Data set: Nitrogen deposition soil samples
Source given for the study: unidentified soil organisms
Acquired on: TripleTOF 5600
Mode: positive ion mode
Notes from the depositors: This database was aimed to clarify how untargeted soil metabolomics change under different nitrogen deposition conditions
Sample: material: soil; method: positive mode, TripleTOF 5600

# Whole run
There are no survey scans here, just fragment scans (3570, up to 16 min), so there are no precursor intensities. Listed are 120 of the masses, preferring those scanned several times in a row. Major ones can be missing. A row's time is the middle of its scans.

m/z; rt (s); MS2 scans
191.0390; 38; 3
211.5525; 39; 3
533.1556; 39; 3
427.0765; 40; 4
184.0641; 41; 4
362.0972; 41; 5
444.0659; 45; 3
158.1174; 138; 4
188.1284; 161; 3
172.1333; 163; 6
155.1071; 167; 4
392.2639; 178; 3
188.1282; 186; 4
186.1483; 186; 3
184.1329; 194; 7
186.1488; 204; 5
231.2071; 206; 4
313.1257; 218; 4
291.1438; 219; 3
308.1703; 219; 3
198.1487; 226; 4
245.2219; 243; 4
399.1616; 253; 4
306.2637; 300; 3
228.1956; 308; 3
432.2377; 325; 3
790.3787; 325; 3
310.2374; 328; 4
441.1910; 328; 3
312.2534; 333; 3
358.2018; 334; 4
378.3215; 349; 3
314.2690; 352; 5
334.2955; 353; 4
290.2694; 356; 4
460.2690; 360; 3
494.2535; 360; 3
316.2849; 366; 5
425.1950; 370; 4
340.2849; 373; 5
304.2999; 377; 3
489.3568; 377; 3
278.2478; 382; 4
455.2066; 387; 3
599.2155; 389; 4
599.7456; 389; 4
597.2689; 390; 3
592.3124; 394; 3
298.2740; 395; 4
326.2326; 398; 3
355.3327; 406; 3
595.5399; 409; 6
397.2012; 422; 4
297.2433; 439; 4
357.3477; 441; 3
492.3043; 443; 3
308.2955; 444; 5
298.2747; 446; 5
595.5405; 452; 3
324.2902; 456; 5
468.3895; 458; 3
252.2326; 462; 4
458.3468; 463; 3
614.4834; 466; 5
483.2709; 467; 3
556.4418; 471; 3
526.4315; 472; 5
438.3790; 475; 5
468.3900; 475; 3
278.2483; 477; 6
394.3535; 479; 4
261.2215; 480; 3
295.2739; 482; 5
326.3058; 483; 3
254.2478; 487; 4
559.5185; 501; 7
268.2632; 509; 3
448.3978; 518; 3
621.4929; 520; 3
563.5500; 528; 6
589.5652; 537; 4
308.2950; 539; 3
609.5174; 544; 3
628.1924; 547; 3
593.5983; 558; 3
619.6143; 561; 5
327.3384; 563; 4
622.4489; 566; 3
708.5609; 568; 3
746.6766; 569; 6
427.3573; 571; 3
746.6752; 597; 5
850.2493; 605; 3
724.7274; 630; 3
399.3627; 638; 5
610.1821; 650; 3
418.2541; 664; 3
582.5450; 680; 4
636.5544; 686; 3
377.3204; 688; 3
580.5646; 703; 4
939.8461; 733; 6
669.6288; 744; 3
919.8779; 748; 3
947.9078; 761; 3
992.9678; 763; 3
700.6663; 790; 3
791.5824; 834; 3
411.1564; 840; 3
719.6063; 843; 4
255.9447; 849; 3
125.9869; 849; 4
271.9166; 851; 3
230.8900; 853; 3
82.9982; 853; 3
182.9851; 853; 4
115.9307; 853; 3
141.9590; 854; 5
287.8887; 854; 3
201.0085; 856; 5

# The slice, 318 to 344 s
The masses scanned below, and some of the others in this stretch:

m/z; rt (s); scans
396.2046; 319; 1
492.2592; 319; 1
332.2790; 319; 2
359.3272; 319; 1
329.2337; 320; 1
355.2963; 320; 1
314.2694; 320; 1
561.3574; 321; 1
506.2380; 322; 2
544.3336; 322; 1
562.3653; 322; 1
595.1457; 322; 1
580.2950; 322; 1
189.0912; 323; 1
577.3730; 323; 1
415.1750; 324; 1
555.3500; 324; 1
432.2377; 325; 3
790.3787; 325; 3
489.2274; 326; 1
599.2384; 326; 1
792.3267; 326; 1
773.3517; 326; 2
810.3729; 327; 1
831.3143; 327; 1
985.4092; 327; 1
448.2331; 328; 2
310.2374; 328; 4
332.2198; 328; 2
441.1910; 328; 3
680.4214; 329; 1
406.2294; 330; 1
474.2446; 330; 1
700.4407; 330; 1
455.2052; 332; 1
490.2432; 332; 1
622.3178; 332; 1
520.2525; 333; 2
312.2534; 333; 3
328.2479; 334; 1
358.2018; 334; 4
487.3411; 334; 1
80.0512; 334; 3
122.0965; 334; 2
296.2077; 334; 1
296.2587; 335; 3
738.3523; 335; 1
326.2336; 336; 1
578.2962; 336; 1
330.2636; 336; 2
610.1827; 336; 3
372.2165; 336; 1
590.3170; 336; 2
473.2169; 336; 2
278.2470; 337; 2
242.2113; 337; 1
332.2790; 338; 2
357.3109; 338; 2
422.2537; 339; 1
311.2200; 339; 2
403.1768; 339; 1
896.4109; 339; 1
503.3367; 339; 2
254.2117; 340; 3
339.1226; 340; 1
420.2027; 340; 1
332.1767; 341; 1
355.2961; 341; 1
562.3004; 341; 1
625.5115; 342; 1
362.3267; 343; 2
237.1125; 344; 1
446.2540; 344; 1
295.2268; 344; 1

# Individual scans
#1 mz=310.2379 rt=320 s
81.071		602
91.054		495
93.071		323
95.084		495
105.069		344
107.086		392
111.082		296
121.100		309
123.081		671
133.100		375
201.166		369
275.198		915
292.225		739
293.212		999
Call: The ion is C18H32NO3+.
Assigned peaks:
- 81.071 = C6H9+
- 91.054 = C7H7+
- 93.071 = C7H9+
- 95.084 = C7H11+
- 105.069 = C8H9+
- 107.086 = C8H11+
- 111.082 = C7H11O+
- 121.100 = C9H13+
- 123.081 = C8H11O+
- 133.100 = C10H13+
- 292.225 = C18H30NO2+ (H2O lost)
- 293.212 = C18H29O3+ (NH3 lost)

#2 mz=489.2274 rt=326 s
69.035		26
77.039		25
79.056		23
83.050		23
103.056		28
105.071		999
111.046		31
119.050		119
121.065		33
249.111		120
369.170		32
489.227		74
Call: Fragments with one fitting formula: 105.071 C8H9+. Formula candidates: C30H33O6+, score 0.43.

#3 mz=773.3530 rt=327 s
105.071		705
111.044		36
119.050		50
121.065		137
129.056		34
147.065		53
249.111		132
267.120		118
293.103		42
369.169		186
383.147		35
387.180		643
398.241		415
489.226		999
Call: Best ion formula, uncertain: C44H53O12+. This ion alone may not settle the call.
Assigned peaks:
- 105.071 = C8H9+
- 119.050 = C8H7O+
- 121.065 = C8H9O+
- 147.065 = C6H11O4+
- 249.111 = C14H17O4+
- 293.103 = C15H17O6+
- 369.169 = C22H25O5+
- 387.180 = C22H27O6+
- 489.226 = C30H33O6+

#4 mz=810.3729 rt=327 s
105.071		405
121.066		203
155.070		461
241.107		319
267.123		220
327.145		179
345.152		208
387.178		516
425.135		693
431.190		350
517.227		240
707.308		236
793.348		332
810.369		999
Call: Best ion formula, uncertain: C36H60NO19+.
Assigned peaks:
- 105.071 = C8H9+
- 121.066 = C8H9O+
- 155.070 = C8H11O3+
- 241.107 = C12H17O5+
- 267.123 = C14H19O5+
- 327.145 = C16H23O7+
- 431.190 = C20H31O10+
- 517.227 = C24H37O12+
- 707.308 = C32H51O17+
- 793.348 = C36H57O19+ (NH3 lost)
- 810.369 = precursor

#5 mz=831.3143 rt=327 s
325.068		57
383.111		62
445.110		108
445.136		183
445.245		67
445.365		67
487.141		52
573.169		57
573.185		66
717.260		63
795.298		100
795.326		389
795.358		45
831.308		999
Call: Mass differences fit 2 H2O to 795.298.

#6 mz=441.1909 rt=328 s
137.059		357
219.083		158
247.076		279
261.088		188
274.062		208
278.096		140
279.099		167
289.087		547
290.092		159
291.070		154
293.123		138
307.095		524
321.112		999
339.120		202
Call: Likely formula C25H28O7 ([M+H]+, ion C25H29O7+).
Ranked candidates for C25H28O7 [M+H]+:
- COc1cc(C2Oc3c(OC)cc(C=CC=O)cc3C2COC(=O)CC(C)C)ccc1O, p=46%
- other, p=54%
Assigned peaks:
- 137.059 = C8H9O2+
- 247.076 = C17H11O2+
- 307.095 = C19H15O4+
- 321.112 = C20H17O4+
- 339.120 = C20H19O5+

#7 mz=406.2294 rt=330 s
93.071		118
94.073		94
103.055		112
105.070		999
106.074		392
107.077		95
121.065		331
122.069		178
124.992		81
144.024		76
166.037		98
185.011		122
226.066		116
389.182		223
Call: Fragments with one fitting formula: 105.070 C8H9+, 103.055 C8H7+, 93.071 C7H9+.

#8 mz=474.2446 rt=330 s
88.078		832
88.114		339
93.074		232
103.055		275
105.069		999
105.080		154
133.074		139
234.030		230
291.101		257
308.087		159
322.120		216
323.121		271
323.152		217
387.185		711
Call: Fragments with one fitting formula: 103.055 C8H7+.

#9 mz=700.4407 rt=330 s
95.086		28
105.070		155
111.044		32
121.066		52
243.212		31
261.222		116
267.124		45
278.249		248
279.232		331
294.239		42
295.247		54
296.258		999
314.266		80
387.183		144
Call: Fragments with one fitting formula: 121.066 C8H9O+, 105.070 C8H9+.

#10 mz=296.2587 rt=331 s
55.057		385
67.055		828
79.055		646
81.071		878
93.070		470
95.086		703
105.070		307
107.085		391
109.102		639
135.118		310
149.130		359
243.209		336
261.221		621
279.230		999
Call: The ion is C18H34NO2+.
Assigned peaks:
- 67.055 = C5H7+
- 79.055 = C6H7+
- 81.071 = C6H9+
- 93.070 = C7H9+
- 95.086 = C7H11+
- 105.070 = C8H9+
- 107.085 = C8H11+
- 109.102 = C8H13+
- 135.118 = C10H15+
- 243.209 = C18H27+ (2 H2O + NH3 lost)
- 261.221 = C18H29O+ (H2O + NH3 lost)
- 279.230 = C18H31O2+ (NH3 lost)

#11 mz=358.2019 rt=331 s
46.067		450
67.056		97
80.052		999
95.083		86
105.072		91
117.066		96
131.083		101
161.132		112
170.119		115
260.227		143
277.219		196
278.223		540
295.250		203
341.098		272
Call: Best ion formula, uncertain: C21H28NO4+. This scan alone may not settle the call. Some main peaks are unassigned, so the spectrum may be mixed.

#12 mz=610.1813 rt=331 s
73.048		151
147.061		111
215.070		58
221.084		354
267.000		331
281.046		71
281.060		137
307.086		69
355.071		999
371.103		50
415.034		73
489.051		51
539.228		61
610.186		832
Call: Likely siloxane background ion.

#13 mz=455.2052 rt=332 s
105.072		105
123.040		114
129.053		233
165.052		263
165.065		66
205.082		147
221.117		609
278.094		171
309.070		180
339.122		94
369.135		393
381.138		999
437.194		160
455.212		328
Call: Best ion formula, uncertain: C26H31O7+. This ion alone may not settle the call. Some main peaks are unassigned, so the spectrum may be mixed.

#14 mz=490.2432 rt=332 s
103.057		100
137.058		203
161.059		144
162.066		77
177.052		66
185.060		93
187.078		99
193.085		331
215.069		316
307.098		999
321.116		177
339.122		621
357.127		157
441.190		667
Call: Likely formula C26H32O8 ([M+NH4]+, ion C26H36NO8+). Some main peaks are unassigned, so the spectrum may be mixed.

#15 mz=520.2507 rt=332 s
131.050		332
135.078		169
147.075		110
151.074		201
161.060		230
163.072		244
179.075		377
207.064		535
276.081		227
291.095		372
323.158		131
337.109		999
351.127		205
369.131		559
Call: The ion is C27H38NO9+.

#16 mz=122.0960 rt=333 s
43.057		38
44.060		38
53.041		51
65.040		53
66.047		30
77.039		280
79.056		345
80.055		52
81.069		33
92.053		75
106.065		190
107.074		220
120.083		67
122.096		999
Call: Likely formula C8H11N ([M+H]+, ion C8H12N+).
Ranked candidates for C8H11N [M+H]+:
- 2,4,6-Trimethylpyridine, Cc1cc(C)nc(C)c1, p=34%
- 2,3,6-trimethylpyridine, Cc1ccc(C)c(C)n1, p=6%
- other, p=60%
Assigned peaks:
- 65.040 = C5H5+ (C3H7N lost)
- 77.039 = C6H5+ (C2H7N lost)
- 79.056 = C6H7+ (C2H5N lost)
- 81.069 = C6H9+ (C2H3N lost)
- 106.065 = C7H8N+ (CH4 lost)
- 122.096 = precursor

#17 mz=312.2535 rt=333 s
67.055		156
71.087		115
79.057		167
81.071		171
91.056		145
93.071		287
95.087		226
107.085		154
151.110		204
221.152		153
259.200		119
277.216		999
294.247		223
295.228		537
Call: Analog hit: 5-(1,2,4a,5-tetramethyl-7-oxo-3,4,8,8a-tetrahydro-2H-naphthalen-1-yl)-3-methylpentanoic acid | CC1=CC(=O)CC2C1(C)CCC(C)C2(C)CCC(C)CC(=O)O | [M+NH4]+ | delta -26.0157 | -C2H2. That gives C18H30O3 ([M+NH4]+). The formula is firmer than the structure.
Assigned peaks:
- 67.055 = C5H7+
- 81.071 = C6H9+
- 93.071 = C7H9+
- 107.085 = C8H11+
- 151.110 = C10H15O+
- 277.216 = C18H29O2+ (H2O + NH3 lost)
- 295.228 = C18H31O3+ (NH3 lost)

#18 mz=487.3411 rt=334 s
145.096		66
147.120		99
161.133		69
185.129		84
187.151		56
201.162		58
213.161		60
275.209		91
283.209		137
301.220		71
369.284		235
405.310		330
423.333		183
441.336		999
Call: The ion is C30H47O5+. This scan alone may not settle the call.
Assigned peaks:
- 161.133 = C12H17+
- 441.336 = C29H45O3+ (CH2O2 lost)

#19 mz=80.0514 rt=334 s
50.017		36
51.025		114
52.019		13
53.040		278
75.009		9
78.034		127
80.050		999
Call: The ion is C5H6N+.

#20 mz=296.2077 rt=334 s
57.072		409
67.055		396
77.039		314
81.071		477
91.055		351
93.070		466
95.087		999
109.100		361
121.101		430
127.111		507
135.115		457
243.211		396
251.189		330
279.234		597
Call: Fragments with one fitting formula: 121.101 C9H13+, 95.087 C7H11+, 91.055 C7H7+, 81.071 C6H9+, 77.039 C6H5+, 67.055 C5H7+. Often a marker: 91.055 (benzyl or tropylium); isomers are possible.

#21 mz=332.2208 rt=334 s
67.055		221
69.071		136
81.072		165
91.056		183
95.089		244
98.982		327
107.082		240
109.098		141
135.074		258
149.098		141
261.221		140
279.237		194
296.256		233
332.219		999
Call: The ion is C18H31NNaO3+. This ion alone may not settle the call.

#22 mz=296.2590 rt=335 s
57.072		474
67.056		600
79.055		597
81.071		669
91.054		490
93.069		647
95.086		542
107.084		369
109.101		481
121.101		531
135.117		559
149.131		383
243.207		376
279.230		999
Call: The ion is C18H34NO2+.
Assigned peaks:
- 67.056 = C5H7+
- 79.055 = C6H7+
- 81.071 = C6H9+
- 91.054 = C7H7+
- 93.069 = C7H9+
- 95.086 = C7H11+
- 109.101 = C8H13+
- 121.101 = C9H13+
- 135.117 = C10H15+
- 149.131 = C11H17+
- 279.230 = C18H31O2+ (NH3 lost)

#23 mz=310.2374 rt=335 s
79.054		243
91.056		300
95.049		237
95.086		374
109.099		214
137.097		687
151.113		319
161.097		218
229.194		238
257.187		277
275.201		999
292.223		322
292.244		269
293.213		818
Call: The ion is C18H32NO3+.
Assigned peaks:
- 79.054 = C6H7+
- 95.049 = C6H7O+
- 95.086 = C7H11+
- 137.097 = C9H13O+
- 151.113 = C10H15O+
- 161.097 = C11H13O+
- 229.194 = C17H25+
- 275.201 = C18H27O2+ (H2O + NH3 lost)
- 293.213 = C18H29O3+ (NH3 lost)

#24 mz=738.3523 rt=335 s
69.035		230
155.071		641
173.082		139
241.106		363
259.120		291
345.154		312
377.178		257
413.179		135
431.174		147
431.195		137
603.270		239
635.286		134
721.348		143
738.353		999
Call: Fragments with one fitting formula: 69.035 C4H5O+. Formula candidates: C33H56NO17+, score 0.28.

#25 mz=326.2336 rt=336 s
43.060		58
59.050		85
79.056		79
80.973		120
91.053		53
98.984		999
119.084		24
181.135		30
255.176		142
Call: Best ion formula, uncertain: C18H32NO4+. This scan alone may not settle the call. Some main peaks are unassigned, so the spectrum may be mixed.

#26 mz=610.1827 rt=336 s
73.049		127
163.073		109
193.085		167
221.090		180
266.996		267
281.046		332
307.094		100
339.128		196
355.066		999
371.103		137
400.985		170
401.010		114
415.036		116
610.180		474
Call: Likely siloxane background ion. This scan alone may not settle the call.

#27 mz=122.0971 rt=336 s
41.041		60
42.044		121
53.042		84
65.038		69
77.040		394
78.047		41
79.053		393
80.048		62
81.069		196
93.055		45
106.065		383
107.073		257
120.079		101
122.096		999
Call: The ion is C8H12N+. Class: Pyridines and derivatives.
Assigned peaks:
- 65.038 = C5H5+ (C3H7N lost)
- 79.053 = C6H7+ (C2H5N lost)
- 81.069 = C6H9+ (C2H3N lost)
- 106.065 = C7H8N+ (CH4 lost)
- 122.096 = precursor

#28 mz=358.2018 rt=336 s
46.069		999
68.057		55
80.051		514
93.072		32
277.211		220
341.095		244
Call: Best ion formula, uncertain: C21H28NO4+. Some main peaks are unassigned, so the spectrum may be mixed.

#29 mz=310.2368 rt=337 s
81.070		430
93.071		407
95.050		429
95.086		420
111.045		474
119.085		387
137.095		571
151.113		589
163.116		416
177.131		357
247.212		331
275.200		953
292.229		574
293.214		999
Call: The ion is C18H32NO3+.
Assigned peaks:
- 81.070 = C6H9+
- 93.071 = C7H9+
- 95.050 = C6H7O+
- 95.086 = C7H11+
- 111.045 = C6H7O2+
- 119.085 = C9H11+
- 137.095 = C9H13O+
- 151.113 = C10H15O+
- 275.200 = C18H27O2+ (H2O + NH3 lost)
- 292.229 = C18H30NO2+ (H2O lost)
- 293.214 = C18H29O3+ (NH3 lost)

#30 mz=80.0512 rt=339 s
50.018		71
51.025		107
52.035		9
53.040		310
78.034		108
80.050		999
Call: The ion is C5H6N+.

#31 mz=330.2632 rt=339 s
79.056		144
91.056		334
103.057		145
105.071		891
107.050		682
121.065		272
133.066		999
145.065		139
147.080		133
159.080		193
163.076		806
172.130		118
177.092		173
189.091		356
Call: Best ion formula, uncertain: C18H36NO4+.
Assigned peaks:
- 79.056 = C6H7+
- 105.071 = C8H9+
- 107.050 = C7H7O+
- 121.065 = C8H9O+
- 133.066 = C9H9O+
- 145.065 = C10H9O+
- 147.080 = C10H11O+
- 159.080 = C11H11O+
- 163.076 = C10H11O2+
- 177.092 = C11H13O2+

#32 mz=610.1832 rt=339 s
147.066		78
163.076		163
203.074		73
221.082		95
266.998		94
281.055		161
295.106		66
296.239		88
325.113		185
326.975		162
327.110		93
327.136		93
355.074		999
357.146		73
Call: Likely siloxane background ion. This scan alone may not settle the call.

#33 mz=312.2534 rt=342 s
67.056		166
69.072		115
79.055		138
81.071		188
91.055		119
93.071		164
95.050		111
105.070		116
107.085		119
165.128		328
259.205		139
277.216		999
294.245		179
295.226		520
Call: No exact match. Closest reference: 5-(1,2,4a,5-tetramethyl-7-oxo-3,4,8,8a-tetrahydro-2H-naphthalen-1-yl)-3-methylpentanoic acid, CC1=CC(=O)CC2C1(C)CCC(C)C2(C)CCC(C)CC(=O)O ([M+NH4]+ 338.2690), shifted by -26.0157 (-C2H2). Formula C18H30O3, [M+NH4]+. The formula is firmer than the structure.
Assigned peaks:
- 67.056 = C5H7+
- 79.055 = C6H7+
- 91.055 = C7H7+
- 93.071 = C7H9+
- 105.070 = C8H9+
- 107.085 = C8H11+
- 165.128 = C11H17O+
- 259.205 = C18H27O+ (2 H2O + NH3 lost)
- 277.216 = C18H29O2+ (H2O + NH3 lost)
- 295.226 = C18H31O3+ (NH3 lost)

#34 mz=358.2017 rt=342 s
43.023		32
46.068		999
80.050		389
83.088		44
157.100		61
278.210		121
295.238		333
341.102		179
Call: Best ion formula, uncertain: C21H28NO4+. Some main peaks are unassigned, so the spectrum may be mixed.

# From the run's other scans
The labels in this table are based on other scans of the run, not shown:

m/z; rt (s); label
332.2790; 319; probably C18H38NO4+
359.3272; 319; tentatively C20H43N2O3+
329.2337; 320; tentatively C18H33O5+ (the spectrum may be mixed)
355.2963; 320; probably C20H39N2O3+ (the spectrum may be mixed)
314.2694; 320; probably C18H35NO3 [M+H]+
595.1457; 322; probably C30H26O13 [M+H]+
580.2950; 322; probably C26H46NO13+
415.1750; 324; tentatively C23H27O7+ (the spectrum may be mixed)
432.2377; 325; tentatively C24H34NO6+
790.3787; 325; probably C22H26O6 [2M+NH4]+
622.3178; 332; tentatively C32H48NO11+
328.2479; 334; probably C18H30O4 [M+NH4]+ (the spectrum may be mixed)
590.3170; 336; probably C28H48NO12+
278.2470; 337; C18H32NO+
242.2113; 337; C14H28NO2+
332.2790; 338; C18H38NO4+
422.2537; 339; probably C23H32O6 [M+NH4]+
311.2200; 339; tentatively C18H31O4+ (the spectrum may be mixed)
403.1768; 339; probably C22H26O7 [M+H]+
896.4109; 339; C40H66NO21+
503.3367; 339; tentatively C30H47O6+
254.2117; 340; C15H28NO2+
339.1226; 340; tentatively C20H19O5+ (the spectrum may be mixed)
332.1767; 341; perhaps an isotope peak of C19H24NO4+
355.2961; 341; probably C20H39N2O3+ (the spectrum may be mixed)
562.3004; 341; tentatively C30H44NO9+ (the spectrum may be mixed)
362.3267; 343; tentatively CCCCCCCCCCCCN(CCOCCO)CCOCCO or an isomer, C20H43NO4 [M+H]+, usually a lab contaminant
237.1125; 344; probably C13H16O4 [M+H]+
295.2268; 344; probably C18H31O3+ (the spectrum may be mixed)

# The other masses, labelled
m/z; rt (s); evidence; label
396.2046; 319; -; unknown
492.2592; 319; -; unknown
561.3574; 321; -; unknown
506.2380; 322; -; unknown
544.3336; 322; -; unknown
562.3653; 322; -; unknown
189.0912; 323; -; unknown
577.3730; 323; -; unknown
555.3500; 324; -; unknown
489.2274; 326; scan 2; unknown
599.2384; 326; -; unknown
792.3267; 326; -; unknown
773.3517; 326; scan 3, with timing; probably [2M+H]+ of the molecule that gives 790.3787 (C22H26O6)
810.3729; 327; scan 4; tentatively C36H60NO19+
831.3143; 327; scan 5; unknown
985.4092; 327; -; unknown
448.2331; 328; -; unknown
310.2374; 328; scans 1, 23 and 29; C18H32NO3+
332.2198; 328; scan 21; probably C18H31NNaO3+
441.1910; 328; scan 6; probably C25H28O7 [M+H]+
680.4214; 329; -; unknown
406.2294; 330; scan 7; unknown
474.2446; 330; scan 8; unknown
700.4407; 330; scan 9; unknown
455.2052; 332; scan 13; tentatively C26H31O7+ (the spectrum may be mixed)
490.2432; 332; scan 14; probably C26H32O8 [M+NH4]+ (the spectrum may be mixed)
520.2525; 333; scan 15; probably C27H38NO9+
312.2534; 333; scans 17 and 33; probably C18H30O3 [M+NH4]+
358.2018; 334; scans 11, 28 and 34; tentatively C21H28NO4+ (the spectrum may be mixed)
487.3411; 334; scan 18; probably C30H47O5+
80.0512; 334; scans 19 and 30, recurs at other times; probably C5H6N+ (perhaps background, or a peak's tail)
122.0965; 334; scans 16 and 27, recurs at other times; probably C8H11N [M+H]+ (perhaps background, or a peak's tail)
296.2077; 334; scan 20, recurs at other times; unknown (perhaps background, or a peak's tail)
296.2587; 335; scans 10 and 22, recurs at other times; C18H34NO2+ (perhaps background, or a peak's tail)
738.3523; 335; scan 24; unknown
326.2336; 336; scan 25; tentatively C18H32NO4+ (the spectrum may be mixed)
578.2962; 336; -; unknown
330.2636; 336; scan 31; tentatively C18H36NO4+
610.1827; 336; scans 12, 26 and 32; probably a siloxane background ion
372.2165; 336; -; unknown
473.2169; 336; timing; probably [M+H]+ of the molecule that gives 490.2432 (C26H32O8)
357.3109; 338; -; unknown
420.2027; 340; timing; probably [M+NH4]+ of the molecule that gives 403.1768 (C22H26O7)
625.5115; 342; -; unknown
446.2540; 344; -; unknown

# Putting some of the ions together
- At 325 s, 2 masses probably come from one molecule, C22H26O6: 790.3787 [2M+NH4]+ and 773.3517 [2M+H]+.
- At 332 s, 2 masses probably come from one molecule, C26H32O8: 490.2432 [M+NH4]+ and 473.2169 [M+H]+.
- At 339 s, 2 masses probably come from one molecule, C22H26O7: 403.1768 [M+H]+ and 420.2027 [M+NH4]+.